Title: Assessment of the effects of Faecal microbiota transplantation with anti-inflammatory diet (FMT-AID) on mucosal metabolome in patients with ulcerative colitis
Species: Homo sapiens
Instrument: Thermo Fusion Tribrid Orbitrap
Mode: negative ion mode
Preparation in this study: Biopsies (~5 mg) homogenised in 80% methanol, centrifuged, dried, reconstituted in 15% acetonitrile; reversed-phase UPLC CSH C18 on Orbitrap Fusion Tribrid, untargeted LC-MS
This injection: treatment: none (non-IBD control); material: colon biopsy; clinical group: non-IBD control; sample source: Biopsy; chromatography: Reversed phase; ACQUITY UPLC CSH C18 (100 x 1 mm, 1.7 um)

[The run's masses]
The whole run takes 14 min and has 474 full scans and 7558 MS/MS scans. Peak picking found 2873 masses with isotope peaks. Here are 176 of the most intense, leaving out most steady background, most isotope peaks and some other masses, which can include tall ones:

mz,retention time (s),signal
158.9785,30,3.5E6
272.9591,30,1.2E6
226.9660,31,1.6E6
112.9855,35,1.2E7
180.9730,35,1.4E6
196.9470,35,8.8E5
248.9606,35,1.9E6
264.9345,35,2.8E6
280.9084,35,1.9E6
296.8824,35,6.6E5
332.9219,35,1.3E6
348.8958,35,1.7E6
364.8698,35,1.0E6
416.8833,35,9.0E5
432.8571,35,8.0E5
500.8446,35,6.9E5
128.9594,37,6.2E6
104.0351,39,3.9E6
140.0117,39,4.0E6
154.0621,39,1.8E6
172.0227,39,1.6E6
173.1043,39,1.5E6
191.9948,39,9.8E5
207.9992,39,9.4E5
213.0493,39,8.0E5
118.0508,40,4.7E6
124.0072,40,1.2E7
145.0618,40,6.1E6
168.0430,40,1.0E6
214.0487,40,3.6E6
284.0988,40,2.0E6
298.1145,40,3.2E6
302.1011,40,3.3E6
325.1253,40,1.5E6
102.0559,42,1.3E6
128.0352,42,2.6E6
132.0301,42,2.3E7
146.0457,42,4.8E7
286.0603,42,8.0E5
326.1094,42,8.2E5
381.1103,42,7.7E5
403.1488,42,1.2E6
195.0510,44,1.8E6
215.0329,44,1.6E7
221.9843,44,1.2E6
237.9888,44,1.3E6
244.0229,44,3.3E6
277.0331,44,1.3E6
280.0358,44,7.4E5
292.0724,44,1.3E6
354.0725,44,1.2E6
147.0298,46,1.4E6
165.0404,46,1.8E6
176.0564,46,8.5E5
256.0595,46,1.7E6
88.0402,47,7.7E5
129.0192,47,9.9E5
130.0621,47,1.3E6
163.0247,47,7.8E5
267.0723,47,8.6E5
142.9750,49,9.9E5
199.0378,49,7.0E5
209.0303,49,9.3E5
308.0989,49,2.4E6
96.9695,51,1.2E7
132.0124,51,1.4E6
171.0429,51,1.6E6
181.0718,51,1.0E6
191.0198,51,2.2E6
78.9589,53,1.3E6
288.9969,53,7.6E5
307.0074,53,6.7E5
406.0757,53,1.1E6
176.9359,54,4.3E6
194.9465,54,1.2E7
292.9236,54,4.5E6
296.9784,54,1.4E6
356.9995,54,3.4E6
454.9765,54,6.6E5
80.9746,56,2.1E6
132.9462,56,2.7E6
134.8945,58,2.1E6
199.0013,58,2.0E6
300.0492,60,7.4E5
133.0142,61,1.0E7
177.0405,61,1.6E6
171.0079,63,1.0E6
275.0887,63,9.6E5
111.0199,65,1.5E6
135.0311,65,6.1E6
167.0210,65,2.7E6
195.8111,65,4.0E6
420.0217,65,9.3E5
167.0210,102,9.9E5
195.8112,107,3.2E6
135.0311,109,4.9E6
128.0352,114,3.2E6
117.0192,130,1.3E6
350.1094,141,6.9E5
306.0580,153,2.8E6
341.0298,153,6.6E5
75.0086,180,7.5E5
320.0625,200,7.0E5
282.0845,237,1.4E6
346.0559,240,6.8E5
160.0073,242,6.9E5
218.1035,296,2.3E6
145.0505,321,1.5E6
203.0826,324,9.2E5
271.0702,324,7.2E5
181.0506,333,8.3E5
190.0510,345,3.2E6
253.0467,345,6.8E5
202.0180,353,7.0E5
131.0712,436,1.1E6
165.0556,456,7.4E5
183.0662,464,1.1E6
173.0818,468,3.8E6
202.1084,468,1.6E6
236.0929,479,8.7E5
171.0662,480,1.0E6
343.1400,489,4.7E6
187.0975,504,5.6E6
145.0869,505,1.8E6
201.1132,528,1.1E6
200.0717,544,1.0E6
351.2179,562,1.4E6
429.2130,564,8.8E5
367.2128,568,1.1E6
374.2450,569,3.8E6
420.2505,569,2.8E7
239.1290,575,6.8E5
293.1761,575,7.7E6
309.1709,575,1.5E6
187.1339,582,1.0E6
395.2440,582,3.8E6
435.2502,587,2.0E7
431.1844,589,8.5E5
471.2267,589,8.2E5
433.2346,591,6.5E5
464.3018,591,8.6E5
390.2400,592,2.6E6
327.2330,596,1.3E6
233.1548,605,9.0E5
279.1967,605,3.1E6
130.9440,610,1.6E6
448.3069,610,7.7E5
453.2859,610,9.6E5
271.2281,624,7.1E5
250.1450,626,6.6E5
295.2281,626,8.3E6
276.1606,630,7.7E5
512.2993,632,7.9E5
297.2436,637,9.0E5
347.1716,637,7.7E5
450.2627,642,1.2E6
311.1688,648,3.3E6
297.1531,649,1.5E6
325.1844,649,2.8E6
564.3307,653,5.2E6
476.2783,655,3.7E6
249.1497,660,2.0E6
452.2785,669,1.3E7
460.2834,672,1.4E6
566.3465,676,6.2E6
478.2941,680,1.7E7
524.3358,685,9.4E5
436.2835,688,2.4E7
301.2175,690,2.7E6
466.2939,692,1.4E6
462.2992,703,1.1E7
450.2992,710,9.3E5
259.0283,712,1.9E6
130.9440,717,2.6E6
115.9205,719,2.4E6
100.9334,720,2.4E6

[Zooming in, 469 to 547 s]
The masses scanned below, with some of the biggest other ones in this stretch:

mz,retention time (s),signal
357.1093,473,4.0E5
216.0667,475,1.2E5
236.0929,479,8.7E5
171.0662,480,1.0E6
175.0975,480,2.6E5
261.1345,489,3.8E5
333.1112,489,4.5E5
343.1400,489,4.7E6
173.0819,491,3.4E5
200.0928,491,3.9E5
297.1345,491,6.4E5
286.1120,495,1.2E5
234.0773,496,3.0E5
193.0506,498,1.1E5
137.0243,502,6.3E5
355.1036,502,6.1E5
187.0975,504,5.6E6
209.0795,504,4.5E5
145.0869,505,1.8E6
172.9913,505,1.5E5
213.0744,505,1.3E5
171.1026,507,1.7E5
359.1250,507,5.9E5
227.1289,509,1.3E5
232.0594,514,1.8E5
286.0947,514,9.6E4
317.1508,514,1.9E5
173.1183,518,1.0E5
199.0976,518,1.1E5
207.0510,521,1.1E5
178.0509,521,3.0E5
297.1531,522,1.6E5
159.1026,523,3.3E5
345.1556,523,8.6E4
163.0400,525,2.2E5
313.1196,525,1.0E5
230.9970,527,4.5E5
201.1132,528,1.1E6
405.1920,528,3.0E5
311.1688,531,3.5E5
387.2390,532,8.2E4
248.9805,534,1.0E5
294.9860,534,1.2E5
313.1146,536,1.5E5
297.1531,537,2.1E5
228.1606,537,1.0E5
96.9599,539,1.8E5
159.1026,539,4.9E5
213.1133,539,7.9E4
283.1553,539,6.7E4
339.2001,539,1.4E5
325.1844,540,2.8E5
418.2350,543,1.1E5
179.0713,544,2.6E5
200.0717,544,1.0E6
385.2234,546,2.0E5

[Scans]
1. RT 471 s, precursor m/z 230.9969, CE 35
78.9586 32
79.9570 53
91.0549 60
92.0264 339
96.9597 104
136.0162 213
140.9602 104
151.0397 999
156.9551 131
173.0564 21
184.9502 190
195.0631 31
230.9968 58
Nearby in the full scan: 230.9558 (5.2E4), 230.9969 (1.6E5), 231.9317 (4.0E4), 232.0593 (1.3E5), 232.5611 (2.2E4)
Likely formula C8H8O6S ([M-H]-, ion C8H7O6S-). Estimated probability 0.99.
Ranked candidates for C8H8O6S [M-H]-:
methyl-4-hydroxybenzoate O-sulfate, COC(=O)c1ccc(OS(=O)(=O)O)cc1: 0.27
Vanillin-4-sulfate, COc1cc(C=O)ccc1OS(=O)(=O)O: 0.04
COC(=O)c1cccc(OS(=O)(=O)O)c1 (in silico): 0.04
other: 0.65
Peak formulas, by exact mass:
91.0549 C7H7-
92.0264 C6H4O-•
96.9597 HO4S-
136.0162 C7H4O3-•
151.0397 C8H7O3- loss of SO3
230.9968 C8H7O6S- (precursor)

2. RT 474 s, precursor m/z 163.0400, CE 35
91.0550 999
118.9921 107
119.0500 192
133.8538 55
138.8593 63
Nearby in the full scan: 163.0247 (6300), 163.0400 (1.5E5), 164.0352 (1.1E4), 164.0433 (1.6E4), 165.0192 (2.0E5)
[M-H]- of C9H8O3, probably Phenylpyruvic acid, O=C(O)C(=O)Cc1ccccc1. Estimated probability 0.88. Class: Benzene and substituted derivatives.
Ranked candidates for C9H8O3 [M-H]-:
Phenylpyruvic acid, O=C(O)C(=O)Cc1ccccc1: 0.88
other: 0.12
Peak formulas, by exact mass:
91.0550 C7H7- from *Cc1ccccc1
119.0500 C8H7O- loss of CO2

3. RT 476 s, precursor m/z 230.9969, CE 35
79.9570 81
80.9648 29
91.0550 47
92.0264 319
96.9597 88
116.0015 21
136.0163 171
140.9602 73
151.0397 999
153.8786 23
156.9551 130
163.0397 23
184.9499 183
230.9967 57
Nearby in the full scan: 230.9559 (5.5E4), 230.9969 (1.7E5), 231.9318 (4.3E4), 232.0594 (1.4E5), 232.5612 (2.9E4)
Likely formula C8H8O6S ([M-H]-, ion C8H7O6S-). Estimated probability 0.99.
Ranked candidates for C8H8O6S [M-H]-:
methyl-4-hydroxybenzoate O-sulfate, COC(=O)c1ccc(OS(=O)(=O)O)cc1: 0.27
Vanillin-4-sulfate, COc1cc(C=O)ccc1OS(=O)(=O)O: 0.04
COC(=O)c1cccc(OS(=O)(=O)O)c1 (in silico): 0.04
other: 0.65
Peak formulas, by exact mass:
91.0550 C7H7-
92.0264 C6H4O-•
96.9597 HO4S-
136.0163 C7H4O3-•
151.0397 C8H7O3- loss of SO3
230.9967 C8H7O6S- (precursor)

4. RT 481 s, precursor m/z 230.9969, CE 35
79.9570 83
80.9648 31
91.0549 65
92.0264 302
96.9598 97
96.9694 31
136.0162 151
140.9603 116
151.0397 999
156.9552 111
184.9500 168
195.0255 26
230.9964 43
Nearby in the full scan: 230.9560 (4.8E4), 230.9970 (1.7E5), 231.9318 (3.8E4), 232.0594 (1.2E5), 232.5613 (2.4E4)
Likely formula C8H8O6S ([M-H]-, ion C8H7O6S-). Estimated probability 0.99.
Ranked candidates for C8H8O6S [M-H]-:
methyl-4-hydroxybenzoate O-sulfate, COC(=O)c1ccc(OS(=O)(=O)O)cc1: 0.27
Vanillin-4-sulfate, COc1cc(C=O)ccc1OS(=O)(=O)O: 0.04
COC(=O)c1cccc(OS(=O)(=O)O)c1 (in silico): 0.04
other: 0.65
Peak formulas, by exact mass:
91.0549 C7H7-
92.0264 C6H4O-•
96.9598 HO4S-
136.0162 C7H4O3-•
151.0397 C8H7O3- loss of SO3
230.9964 C8H7O6S- (precursor)

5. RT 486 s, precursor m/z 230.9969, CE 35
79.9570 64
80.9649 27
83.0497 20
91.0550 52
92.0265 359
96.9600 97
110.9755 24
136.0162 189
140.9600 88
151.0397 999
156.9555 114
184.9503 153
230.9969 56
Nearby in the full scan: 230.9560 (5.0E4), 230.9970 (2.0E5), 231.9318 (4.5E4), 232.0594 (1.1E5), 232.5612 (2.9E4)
Likely formula C8H8O6S ([M-H]-, ion C8H7O6S-). Estimated probability 0.99.
Ranked candidates for C8H8O6S [M-H]-:
methyl-4-hydroxybenzoate O-sulfate, COC(=O)c1ccc(OS(=O)(=O)O)cc1: 0.27
Vanillin-4-sulfate, COc1cc(C=O)ccc1OS(=O)(=O)O: 0.04
COC(=O)c1cccc(OS(=O)(=O)O)c1 (in silico): 0.04
other: 0.65
Peak formulas, by exact mass:
91.0550 C7H7-
92.0265 C6H4O-•
96.9600 HO4S-
136.0162 C7H4O3-•
151.0397 C8H7O3- loss of SO3
230.9969 C8H7O6S- (precursor)

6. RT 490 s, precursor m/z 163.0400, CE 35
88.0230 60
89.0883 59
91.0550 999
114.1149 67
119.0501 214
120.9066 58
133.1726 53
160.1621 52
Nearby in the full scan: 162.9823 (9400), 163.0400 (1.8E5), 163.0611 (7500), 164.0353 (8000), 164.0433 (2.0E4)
Likely formula C9H8O3 ([M-H]-, ion C9H7O3-). Estimated probability 0.93.
Ranked candidates for C9H8O3 [M-H]-:
4-oxatricyclo[5.2.1.02,6]dec-1-ene-3,5-dione, O=C1OC(=O)C2C1=C1CCC2C1: 0.12
4-methyl-3a,7a-dihydro-2-benzofuran-1,3-dione, CC1=CC=CC2C(=O)OC(=O)C12: 0.03
Phenylpyruvic acid, O=C(O)C(=O)Cc1ccccc1: 0.03
other: 0.82
Peak formulas, by exact mass:
91.0550 C7H7- loss of C2O3
119.0501 C8H7O- loss of CO2

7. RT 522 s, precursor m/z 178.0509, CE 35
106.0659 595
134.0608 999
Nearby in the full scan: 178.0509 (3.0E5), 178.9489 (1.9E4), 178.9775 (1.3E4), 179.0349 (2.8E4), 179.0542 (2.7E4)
Likely formula C9H9NO3 ([M-H]-, ion C9H8NO3-). Estimated probability 0.94.
Peak formulas, by exact mass:
106.0659 C7H8N- loss of C2O3
134.0608 C8H8NO- loss of CO2

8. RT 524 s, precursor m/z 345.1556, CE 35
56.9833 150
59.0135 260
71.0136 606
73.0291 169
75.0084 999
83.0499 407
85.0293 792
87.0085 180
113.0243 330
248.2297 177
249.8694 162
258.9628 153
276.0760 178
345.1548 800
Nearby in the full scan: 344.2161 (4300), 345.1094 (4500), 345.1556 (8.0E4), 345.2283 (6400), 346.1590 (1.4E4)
Composition C16H25O8-; not identified further. Estimated probability 1.00.
Peak formulas, by exact mass:
59.0135 C2H3O2-
71.0136 C3H3O2-
73.0291 C3H5O2-
75.0084 C2H3O3-
83.0499 C5H7O-
85.0293 C4H5O2-
87.0085 C3H3O3-
113.0243 C5H5O3-
345.1548 C16H25O8- (precursor)

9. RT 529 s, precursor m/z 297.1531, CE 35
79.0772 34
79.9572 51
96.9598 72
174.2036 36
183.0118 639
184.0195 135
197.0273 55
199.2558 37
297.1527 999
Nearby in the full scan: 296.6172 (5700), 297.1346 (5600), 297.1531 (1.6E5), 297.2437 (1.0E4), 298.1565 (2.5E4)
Likely formula C16H26O3S ([M-H]-, ion C16H25O3S-). Estimated probability 0.97. Class: Benzene and substituted derivatives.
Ranked candidates for C16H26O3S [M-H]-:
4-decan-3-ylbenzenesulfonic acid, CCCCCCCC(CC)c1ccc(S(=O)(=O)O)cc1: 0.18
4-decan-2-ylbenzenesulfonic acid, CCCCCCCCC(C)c1ccc(S(=O)(=O)O)cc1: 0.07
4-decylbenzenesulfonic acid, CCCCCCCCCCc1ccc(S(=O)(=O)O)cc1: 0.05
4-decan-5-ylbenzenesulfonic acid, CCCCCC(CCCC)c1ccc(S(=O)(=O)O)cc1: 0.04
C10-LAS, CCCCCCC(CCC)c1ccc(S(=O)(=O)O)cc1: 0.04
other: 0.62
Peak formulas, by exact mass:
183.0118 C8H7O3S-
184.0195 C8H8O3S-•
197.0273 C9H9O3S-
297.1527 C16H25O3S- (precursor)

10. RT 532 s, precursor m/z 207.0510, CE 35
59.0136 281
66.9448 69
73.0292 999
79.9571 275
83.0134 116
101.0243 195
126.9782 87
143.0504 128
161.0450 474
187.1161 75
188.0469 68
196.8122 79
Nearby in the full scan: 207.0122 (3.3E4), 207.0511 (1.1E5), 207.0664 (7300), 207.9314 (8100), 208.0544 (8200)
Composition C7H11O7-; not identified further. Estimated probability 1.00.
Peak formulas, by exact mass:
59.0136 C2H3O2-
73.0292 C3H5O2-
83.0134 C4H3O2-
101.0243 C4H5O3-
161.0450 C6H9O5- loss of CH2O2

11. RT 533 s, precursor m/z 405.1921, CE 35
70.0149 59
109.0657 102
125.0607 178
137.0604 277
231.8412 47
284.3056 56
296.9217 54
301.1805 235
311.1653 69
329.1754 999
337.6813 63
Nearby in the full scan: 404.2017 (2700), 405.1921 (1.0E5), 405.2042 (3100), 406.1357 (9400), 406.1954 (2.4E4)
[M+HCOO]- of C21H28O5. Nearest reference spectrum Cortisone, CC12CCC(=O)C=C1CCC1C2C(=O)CC2(C)C1CCC2(O)C(=O)CO; the fit is partial, so an isomer is as likely. (Steroids and steroid derivatives).
Peak formulas, by exact mass:
109.0657 C7H9O-
125.0607 C7H9O2-
137.0604 C8H9O2-
301.1805 C19H25O3-
311.1653 C20H23O3- loss of C2H6O4
329.1754 C20H25O4- loss of C2H4O3

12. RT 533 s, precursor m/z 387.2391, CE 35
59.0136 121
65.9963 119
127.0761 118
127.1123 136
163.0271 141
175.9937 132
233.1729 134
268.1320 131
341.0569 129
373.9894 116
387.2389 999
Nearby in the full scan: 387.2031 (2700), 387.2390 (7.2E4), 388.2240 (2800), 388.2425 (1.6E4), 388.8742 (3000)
Ion formula probably C20H35O7-. Another ion of the same compound would help confirm this.

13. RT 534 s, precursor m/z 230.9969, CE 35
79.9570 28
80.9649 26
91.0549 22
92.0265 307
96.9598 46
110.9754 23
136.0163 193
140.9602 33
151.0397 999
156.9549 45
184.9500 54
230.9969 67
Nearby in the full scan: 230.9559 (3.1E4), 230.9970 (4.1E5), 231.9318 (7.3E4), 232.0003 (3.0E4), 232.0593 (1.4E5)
Likely formula C8H8O6S ([M-H]-, ion C8H7O6S-). Estimated probability 0.99.
Ranked candidates for C8H8O6S [M-H]-:
methyl-4-hydroxybenzoate O-sulfate, COC(=O)c1ccc(OS(=O)(=O)O)cc1: 0.27
Vanillin-4-sulfate, COc1cc(C=O)ccc1OS(=O)(=O)O: 0.04
COC(=O)c1cccc(OS(=O)(=O)O)c1 (in silico): 0.04
other: 0.65
Peak formulas, by exact mass:
92.0265 C6H4O-•
96.9598 HO4S-
136.0163 C7H4O3-•
151.0397 C8H7O3- loss of SO3
230.9969 C8H7O6S- (precursor)

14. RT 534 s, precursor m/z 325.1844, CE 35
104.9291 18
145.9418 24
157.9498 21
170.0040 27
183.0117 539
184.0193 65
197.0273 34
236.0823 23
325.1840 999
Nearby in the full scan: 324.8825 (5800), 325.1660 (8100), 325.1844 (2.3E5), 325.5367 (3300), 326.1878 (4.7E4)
Likely formula C18H30O3S ([M-H]-, ion C18H29O3S-). Estimated probability 0.97. Class: Benzene and substituted derivatives.
Ranked candidates for C18H30O3S [M-H]-:
4-dodecan-6-ylbenzenesulfonic acid, CCCCCCC(CCCCC)c1ccc(S(=O)(=O)O)cc1: 0.24
4-dodecan-3-ylbenzenesulfonic acid, CCCCCCCCCC(CC)c1ccc(S(=O)(=O)O)cc1: 0.13
4-dodecan-5-ylbenzenesulfonic acid, CCCCCCCC(CCCC)c1ccc(S(=O)(=O)O)cc1: 0.11
Dodecylbenzenesulfonic acid, CCCCCCCCCCCCc1ccc(S(=O)(=O)O)cc1: 0.05
4-dodecan-4-ylbenzenesulfonic acid, CCCCCCCCC(CCC)c1ccc(S(=O)(=O)O)cc1: 0.04
other: 0.43
Peak formulas, by exact mass:
183.0117 C8H7O3S-
184.0193 C8H8O3S-•
197.0273 C9H9O3S-
325.1840 C18H29O3S- (precursor)

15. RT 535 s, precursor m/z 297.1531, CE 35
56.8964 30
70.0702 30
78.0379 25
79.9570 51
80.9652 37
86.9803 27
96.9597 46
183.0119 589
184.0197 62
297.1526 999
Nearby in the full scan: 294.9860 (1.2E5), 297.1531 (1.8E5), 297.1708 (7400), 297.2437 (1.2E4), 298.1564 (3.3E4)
Likely formula C16H26O3S ([M-H]-, ion C16H25O3S-). Estimated probability 0.97. Class: Benzene and substituted derivatives.
Ranked candidates for C16H26O3S [M-H]-:
4-decan-3-ylbenzenesulfonic acid, CCCCCCCC(CC)c1ccc(S(=O)(=O)O)cc1: 0.18
4-decan-2-ylbenzenesulfonic acid, CCCCCCCCC(C)c1ccc(S(=O)(=O)O)cc1: 0.07
4-decylbenzenesulfonic acid, CCCCCCCCCCc1ccc(S(=O)(=O)O)cc1: 0.05
4-decan-5-ylbenzenesulfonic acid, CCCCCC(CCCC)c1ccc(S(=O)(=O)O)cc1: 0.04
C10-LAS, CCCCCCC(CCC)c1ccc(S(=O)(=O)O)cc1: 0.04
other: 0.62
Peak formulas, by exact mass:
80.9652 HO3S-
183.0119 C8H7O3S-
184.0197 C8H8O3S-•
297.1526 C16H25O3S- (precursor)

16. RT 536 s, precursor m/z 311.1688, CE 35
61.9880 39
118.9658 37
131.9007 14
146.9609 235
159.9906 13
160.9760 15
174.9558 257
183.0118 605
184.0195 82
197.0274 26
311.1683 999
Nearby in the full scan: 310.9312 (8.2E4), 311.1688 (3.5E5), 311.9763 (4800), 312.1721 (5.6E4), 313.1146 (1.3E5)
Likely formula C17H28O3S ([M-H]-, ion C17H27O3S-). Estimated probability 1.00. Class: Benzene and substituted derivatives.
Ranked candidates for C17H28O3S [M-H]-:
4-undecan-3-ylbenzenesulfonic acid, CCCCCCCCC(CC)c1ccc(S(=O)(=O)O)cc1: 0.12
4-undecan-6-ylbenzenesulfonic acid, CCCCCC(CCCCC)c1ccc(S(=O)(=O)O)cc1: 0.11
4-undecan-2-ylbenzenesulfonic acid, CCCCCCCCCC(C)c1ccc(S(=O)(=O)O)cc1: 0.06
C11-LAS, CCCCCCC(CCCC)c1ccc(S(=O)(=O)O)cc1: 0.05
other: 0.66
Peak formulas, by exact mass:
183.0118 C8H7O3S-
184.0195 C8H8O3S-•
197.0274 C9H9O3S-
311.1683 C17H27O3S- (precursor)

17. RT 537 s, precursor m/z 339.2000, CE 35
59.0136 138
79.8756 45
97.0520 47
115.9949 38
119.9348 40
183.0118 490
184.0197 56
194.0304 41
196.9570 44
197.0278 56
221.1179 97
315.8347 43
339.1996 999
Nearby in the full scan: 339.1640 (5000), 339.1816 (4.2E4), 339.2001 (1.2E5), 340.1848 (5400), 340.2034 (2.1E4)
Likely formula C19H32O3S ([M-H]-, ion C19H31O3S-). Estimated probability 0.94. Class: Benzene and substituted derivatives.
Ranked candidates for C19H32O3S [M-H]-:
4-tridecan-7-ylbenzenesulfonic acid, CCCCCCC(CCCCCC)c1ccc(S(=O)(=O)O)cc1: 0.10
4-tridecan-3-ylbenzenesulfonic acid, CCCCCCCCCCC(CC)c1ccc(S(=O)(=O)O)cc1: 0.07
4-tridecan-4-ylbenzenesulfonic acid, CCCCCCCCCC(CCC)c1ccc(S(=O)(=O)O)cc1: 0.04
4-tridecylbenzenesulfonic acid, CCCCCCCCCCCCCc1ccc(S(=O)(=O)O)cc1: 0.03
other: 0.76
Peak formulas, by exact mass:
59.0136 C2H3O2-
183.0118 C8H7O3S-
184.0197 C8H8O3S-•
197.0278 C9H9O3S-
221.1179 C13H17O3-
339.1996 C19H31O3S- (precursor)

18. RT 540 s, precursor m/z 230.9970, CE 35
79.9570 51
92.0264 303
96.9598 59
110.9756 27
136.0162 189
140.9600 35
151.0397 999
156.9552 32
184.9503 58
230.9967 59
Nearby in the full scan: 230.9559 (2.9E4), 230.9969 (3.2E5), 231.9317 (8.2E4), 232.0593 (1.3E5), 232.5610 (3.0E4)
Likely formula C8H8O6S ([M-H]-, ion C8H7O6S-). Estimated probability 0.99.
Ranked candidates for C8H8O6S [M-H]-:
methyl-4-hydroxybenzoate O-sulfate, COC(=O)c1ccc(OS(=O)(=O)O)cc1: 0.27
Vanillin-4-sulfate, COc1cc(C=O)ccc1OS(=O)(=O)O: 0.04
COC(=O)c1cccc(OS(=O)(=O)O)c1 (in silico): 0.04
other: 0.65
Peak formulas, by exact mass:
92.0264 C6H4O-•
96.9598 HO4S-
136.0162 C7H4O3-•
151.0397 C8H7O3- loss of SO3
230.9967 C8H7O6S- (precursor)

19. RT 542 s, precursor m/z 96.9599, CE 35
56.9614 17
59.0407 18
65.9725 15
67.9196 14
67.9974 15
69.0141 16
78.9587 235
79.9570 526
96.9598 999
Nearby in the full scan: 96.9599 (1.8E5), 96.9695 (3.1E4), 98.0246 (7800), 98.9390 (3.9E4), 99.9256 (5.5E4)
Composition HO4S-; not identified further. Possibly formed in the source. Estimated probability 0.91.

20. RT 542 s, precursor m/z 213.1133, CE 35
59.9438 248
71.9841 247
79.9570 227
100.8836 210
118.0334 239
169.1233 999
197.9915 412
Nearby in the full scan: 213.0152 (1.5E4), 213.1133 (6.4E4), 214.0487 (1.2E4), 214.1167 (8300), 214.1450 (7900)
Ion formula probably C11H17O4-. Some main peaks are unassigned, so the spectrum may be mixed.

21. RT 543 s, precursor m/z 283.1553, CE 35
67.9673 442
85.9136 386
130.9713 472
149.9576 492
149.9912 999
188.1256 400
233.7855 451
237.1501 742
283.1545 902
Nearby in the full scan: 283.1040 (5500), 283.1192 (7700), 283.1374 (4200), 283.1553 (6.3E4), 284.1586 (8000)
Ion formula probably C15H23O5-. Some main peaks are unassigned, so the spectrum may be mixed.

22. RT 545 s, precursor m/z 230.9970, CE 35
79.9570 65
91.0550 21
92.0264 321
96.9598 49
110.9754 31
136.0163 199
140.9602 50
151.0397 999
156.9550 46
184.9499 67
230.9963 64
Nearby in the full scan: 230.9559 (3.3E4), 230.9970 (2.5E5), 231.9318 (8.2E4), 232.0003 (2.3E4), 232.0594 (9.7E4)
Likely formula C8H8O6S ([M-H]-, ion C8H7O6S-). Estimated probability 0.99.
Ranked candidates for C8H8O6S [M-H]-:
methyl-4-hydroxybenzoate O-sulfate, COC(=O)c1ccc(OS(=O)(=O)O)cc1: 0.27
Vanillin-4-sulfate, COc1cc(C=O)ccc1OS(=O)(=O)O: 0.04
COC(=O)c1cccc(OS(=O)(=O)O)c1 (in silico): 0.04
other: 0.65
Peak formulas, by exact mass:
92.0264 C6H4O-•
96.9598 HO4S-
136.0163 C7H4O3-•
151.0397 C8H7O3- loss of SO3
230.9963 C8H7O6S- (precursor)

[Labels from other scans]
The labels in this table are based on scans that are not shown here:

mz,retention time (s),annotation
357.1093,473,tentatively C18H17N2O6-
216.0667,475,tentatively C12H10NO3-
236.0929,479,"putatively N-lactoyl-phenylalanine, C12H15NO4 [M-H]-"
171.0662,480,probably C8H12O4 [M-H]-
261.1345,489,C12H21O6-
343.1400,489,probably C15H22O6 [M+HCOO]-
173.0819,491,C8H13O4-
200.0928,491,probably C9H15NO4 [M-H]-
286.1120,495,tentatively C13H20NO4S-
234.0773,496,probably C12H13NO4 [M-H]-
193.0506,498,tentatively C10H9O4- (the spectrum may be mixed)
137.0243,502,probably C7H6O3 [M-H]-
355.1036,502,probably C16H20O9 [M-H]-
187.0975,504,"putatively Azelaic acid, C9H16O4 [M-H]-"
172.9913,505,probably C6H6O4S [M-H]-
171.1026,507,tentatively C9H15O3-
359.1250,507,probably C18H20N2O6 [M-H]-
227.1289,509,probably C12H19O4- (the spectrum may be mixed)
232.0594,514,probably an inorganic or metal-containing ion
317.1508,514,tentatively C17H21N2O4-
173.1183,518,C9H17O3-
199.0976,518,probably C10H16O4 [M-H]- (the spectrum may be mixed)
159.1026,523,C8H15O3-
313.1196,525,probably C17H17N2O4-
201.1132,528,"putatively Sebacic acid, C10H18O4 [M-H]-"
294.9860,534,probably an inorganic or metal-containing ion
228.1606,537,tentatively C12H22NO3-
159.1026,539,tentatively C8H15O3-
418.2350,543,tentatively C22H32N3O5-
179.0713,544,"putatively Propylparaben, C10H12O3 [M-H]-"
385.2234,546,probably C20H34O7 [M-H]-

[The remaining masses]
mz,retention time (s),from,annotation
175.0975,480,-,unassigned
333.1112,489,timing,probably [M+Cl]- of the molecule that gives 343.1400 (C15H22O6)
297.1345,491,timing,probably [M-H]- of the molecule that gives 343.1400 (C15H22O6)
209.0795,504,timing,probably [M+Na-2H]- of the molecule that gives 187.0975 (putatively Azelaic acid)
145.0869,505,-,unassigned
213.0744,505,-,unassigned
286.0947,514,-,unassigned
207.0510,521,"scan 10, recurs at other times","C7H11O7- (perhaps background, or a peak's tail)"
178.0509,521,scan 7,probably C9H9NO3 [M-H]-
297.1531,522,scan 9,probably C16H26O3S [M-H]-
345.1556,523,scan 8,C16H25O8-
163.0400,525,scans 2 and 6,"likely Phenylpyruvic acid, C9H8O3 [M-H]-"
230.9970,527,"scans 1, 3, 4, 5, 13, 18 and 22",probably C8H8O6S [M-H]-
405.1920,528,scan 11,"tentatively Cortisone or an isomer, C21H28O5 [M+HCOO]-"
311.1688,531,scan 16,probably C17H28O3S [M-H]-
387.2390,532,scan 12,tentatively C20H35O7-
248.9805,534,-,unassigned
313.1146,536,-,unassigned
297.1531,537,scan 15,probably C16H26O3S [M-H]-
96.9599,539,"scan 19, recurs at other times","probably HO4S- (perhaps background, or a peak's tail)"
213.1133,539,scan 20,tentatively C11H17O4- (the spectrum may be mixed)
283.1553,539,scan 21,tentatively C15H23O5- (the spectrum may be mixed)
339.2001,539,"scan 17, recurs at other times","probably C19H32O3S [M-H]- (perhaps background, or a peak's tail)"
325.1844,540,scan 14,probably C18H30O3S [M-H]-
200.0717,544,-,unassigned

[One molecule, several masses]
- At 489 s, 3 masses probably come from one molecule, C15H22O6: 343.1400 [M+HCOO]-, 297.1345 [M-H]- and 333.1112 [M+Cl]-.
- At 504 s, 2 masses probably come from one molecule, putatively Azelaic acid (C9H16O4): 187.0975 [M-H]- and 209.0795 [M+Na-2H]-.